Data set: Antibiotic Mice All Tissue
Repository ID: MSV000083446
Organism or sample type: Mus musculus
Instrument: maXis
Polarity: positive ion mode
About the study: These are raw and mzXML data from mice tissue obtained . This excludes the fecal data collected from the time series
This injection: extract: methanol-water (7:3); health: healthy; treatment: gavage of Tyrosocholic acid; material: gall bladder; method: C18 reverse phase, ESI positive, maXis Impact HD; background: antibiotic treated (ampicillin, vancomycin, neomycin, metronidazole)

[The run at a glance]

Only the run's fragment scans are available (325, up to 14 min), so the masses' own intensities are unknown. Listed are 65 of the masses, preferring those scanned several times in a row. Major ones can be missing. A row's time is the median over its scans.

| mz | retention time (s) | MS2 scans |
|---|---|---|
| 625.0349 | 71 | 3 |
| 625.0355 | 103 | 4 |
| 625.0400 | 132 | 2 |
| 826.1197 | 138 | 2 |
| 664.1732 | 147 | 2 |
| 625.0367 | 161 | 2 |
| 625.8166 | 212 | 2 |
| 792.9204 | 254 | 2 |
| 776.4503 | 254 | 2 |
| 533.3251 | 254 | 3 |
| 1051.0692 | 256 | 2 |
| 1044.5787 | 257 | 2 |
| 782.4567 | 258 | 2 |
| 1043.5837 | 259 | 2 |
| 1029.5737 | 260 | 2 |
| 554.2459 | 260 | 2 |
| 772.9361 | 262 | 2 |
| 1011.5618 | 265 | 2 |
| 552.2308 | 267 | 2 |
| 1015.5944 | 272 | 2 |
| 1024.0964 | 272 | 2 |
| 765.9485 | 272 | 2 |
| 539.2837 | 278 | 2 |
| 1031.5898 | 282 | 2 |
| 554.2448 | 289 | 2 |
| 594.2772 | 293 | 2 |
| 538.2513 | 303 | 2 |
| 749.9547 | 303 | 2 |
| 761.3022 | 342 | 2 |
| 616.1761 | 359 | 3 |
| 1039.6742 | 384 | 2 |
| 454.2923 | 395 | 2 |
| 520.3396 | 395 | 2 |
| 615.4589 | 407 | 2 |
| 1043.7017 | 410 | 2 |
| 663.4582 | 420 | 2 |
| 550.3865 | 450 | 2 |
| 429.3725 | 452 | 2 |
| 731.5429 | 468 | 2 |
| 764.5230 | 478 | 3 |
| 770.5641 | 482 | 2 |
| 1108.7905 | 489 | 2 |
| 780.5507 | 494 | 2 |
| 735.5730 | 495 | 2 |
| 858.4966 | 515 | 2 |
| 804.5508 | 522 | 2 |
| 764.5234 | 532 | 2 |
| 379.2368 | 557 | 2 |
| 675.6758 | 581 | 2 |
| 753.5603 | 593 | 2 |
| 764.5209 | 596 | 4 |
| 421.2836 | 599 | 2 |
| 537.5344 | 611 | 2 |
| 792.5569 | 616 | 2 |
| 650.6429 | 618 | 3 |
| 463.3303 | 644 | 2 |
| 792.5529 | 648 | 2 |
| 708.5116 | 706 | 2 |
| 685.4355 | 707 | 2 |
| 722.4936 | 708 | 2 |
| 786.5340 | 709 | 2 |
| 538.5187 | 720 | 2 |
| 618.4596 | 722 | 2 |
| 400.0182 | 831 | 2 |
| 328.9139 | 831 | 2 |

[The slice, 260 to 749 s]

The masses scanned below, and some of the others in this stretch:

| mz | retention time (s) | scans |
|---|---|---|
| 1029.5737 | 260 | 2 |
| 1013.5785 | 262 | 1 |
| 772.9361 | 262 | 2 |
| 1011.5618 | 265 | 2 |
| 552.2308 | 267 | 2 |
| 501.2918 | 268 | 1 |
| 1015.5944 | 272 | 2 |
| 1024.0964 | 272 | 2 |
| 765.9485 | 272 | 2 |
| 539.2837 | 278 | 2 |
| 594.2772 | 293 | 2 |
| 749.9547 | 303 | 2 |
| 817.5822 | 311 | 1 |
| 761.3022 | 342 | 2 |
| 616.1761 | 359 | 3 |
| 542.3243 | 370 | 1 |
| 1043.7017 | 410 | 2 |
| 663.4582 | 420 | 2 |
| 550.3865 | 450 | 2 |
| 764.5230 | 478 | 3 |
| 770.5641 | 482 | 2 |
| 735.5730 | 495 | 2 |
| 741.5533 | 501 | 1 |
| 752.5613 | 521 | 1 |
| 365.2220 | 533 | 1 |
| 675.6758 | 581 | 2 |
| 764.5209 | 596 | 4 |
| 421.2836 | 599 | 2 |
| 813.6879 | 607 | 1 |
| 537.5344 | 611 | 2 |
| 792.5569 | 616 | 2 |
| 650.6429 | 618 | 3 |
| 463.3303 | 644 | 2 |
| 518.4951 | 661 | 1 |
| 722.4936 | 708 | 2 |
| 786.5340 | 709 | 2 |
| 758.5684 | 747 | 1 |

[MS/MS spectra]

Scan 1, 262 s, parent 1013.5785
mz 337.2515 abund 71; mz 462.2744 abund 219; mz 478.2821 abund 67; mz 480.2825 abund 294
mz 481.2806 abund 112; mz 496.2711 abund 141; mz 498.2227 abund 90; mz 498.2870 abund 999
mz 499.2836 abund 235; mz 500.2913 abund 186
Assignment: The ion is C52H89N2O13S2+. Another ion of the same compound would help confirm this. Estimated probability 0.95.

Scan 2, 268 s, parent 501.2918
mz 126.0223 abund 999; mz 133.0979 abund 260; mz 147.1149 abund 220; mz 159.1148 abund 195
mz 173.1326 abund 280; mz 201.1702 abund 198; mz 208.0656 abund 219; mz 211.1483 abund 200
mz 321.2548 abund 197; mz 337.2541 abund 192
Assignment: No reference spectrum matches. No confident formula. Small ions: 173.1326 C13H17+.

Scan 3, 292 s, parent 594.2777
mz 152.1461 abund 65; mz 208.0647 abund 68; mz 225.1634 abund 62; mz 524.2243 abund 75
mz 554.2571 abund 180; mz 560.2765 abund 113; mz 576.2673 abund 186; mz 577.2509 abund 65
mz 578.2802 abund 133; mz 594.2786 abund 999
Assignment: Tentative composition C30H41N3NaO8+. Estimated probability 0.62.

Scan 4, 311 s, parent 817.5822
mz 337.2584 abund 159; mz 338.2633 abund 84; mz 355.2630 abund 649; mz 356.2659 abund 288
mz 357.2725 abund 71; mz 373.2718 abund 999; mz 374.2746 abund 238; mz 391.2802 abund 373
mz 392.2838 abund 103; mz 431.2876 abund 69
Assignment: Tentative composition C48H81O10+. A better scan would help confirm this.

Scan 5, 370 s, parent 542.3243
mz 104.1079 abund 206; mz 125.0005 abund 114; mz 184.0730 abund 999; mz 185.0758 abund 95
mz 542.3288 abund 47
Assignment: lysophosphatidylcholine; LPC 20:5; C28H48NO7P; [M+H]+.

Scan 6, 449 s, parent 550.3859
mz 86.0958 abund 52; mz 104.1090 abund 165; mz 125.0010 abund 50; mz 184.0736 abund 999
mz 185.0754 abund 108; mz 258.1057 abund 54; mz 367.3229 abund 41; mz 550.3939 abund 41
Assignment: Likely the lipid LPC 20:1 (C28H56NO7P, [M+H]+). Another ion of the same compound would help confirm this. Estimated probability 0.89.

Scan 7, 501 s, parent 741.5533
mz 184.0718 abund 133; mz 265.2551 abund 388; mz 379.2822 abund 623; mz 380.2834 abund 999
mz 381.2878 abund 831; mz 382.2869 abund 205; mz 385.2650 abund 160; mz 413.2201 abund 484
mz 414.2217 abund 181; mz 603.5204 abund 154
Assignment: Tentative composition C41H78N2O7P+. Another ion of the same compound would help confirm this. Estimated probability 0.50.

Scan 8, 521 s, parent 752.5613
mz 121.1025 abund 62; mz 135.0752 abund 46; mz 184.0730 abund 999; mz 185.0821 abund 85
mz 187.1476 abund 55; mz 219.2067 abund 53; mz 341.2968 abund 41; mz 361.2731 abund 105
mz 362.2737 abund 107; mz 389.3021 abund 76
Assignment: The ion is C43H79NO7P+. Estimated probability 0.93. Class: Glycerophospholipids.

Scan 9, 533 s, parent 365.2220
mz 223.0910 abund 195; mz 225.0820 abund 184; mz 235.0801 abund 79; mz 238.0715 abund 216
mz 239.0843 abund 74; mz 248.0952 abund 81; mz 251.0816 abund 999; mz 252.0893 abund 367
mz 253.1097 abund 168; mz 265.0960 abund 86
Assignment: C23H29N2O2+; most likely C23H28N2O2 as [M+H]+. No structure assigned. Estimated probability 0.92. Class: Anthracenes.

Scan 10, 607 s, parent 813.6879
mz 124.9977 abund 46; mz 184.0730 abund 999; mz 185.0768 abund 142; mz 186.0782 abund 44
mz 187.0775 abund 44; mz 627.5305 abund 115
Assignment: C47H94N2O6P+; most likely C47H93N2O6P as [M+H]+. No structure assigned. Estimated probability 0.93. Class: Sphingolipids.

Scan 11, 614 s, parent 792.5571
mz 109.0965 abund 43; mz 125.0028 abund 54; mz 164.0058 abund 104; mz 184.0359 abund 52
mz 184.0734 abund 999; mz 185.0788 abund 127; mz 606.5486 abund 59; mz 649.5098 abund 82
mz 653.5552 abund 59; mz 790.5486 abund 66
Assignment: Tentative composition C45H79NO8P+.

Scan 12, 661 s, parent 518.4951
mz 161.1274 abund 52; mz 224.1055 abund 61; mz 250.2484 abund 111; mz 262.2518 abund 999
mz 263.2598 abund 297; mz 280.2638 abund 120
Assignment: C34H64NO2+; most likely C34H65NO3 as [M+H-H2O]+. No structure assigned. Estimated probability 0.99. Class: Sphingolipids.

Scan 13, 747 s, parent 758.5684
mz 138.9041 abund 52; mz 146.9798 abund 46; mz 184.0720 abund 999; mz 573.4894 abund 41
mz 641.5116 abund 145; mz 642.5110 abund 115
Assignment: Lipid PC 34:2 (C42H80NO8P, [M+H]+); chains and positions are not fixed. Estimated probability 0.95.

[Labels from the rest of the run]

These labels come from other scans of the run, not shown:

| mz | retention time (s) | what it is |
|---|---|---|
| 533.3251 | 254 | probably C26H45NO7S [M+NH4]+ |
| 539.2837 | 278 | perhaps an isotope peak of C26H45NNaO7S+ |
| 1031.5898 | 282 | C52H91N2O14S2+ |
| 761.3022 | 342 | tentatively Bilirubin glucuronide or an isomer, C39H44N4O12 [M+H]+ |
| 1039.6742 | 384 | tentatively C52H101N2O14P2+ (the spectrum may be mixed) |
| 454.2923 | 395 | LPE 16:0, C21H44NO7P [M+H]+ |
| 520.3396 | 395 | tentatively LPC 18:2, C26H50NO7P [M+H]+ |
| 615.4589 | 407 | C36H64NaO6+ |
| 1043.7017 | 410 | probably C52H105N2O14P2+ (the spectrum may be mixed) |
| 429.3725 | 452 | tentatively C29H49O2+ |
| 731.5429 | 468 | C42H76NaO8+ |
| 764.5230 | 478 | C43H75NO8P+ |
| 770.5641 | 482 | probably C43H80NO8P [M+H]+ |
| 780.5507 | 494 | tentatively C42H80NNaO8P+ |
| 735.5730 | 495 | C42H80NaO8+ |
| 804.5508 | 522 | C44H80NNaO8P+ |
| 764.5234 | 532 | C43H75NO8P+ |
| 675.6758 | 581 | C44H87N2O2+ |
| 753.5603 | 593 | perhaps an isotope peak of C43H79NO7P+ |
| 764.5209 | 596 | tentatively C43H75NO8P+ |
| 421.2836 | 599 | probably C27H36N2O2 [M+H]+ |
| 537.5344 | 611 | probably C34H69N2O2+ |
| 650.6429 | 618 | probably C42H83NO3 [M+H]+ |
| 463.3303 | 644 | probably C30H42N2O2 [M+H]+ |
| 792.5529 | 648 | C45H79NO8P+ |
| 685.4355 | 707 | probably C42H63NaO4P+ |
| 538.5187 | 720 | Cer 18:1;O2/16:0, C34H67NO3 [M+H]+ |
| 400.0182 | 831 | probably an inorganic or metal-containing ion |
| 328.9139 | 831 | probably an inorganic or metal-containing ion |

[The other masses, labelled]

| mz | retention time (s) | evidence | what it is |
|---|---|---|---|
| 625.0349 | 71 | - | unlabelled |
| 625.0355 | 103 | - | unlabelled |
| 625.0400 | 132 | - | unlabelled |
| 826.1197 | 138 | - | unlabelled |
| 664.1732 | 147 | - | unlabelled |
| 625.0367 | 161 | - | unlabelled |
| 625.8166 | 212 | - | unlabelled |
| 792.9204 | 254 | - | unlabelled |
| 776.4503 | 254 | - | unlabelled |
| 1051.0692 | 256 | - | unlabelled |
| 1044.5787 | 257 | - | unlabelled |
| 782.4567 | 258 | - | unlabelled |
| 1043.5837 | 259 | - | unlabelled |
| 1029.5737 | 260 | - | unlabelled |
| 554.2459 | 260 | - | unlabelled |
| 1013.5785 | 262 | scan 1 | probably C52H89N2O13S2+ |
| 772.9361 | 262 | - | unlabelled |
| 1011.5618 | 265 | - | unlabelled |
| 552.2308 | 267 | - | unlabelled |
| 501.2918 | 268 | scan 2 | unlabelled |
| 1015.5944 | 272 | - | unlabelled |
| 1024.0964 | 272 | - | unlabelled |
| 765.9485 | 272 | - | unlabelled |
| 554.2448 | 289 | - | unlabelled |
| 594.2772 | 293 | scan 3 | tentatively C30H41N3NaO8+ |
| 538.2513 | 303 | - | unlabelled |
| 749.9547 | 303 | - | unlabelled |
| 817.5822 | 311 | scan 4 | tentatively C48H81O10+ |
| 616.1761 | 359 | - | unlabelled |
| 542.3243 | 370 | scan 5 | LPC 20:5, C28H48NO7P [M+H]+ |
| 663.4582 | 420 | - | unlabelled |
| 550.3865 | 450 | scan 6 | likely LPC 20:1, C28H56NO7P [M+H]+ |
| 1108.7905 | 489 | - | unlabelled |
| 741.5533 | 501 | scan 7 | tentatively C41H78N2O7P+ |
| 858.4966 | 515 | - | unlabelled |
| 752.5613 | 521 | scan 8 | C43H79NO7P+ |
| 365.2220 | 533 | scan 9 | probably C23H28N2O2 [M+H]+ |
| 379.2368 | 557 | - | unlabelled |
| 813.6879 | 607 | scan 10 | probably C47H93N2O6P [M+H]+ |
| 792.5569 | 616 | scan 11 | tentatively C45H79NO8P+ |
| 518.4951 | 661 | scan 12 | probably C34H65NO3 [M+H-H2O]+ |
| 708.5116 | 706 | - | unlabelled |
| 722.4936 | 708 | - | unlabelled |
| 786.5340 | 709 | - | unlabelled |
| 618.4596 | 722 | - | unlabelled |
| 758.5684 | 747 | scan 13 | PC 34:2, C42H80NO8P [M+H]+ |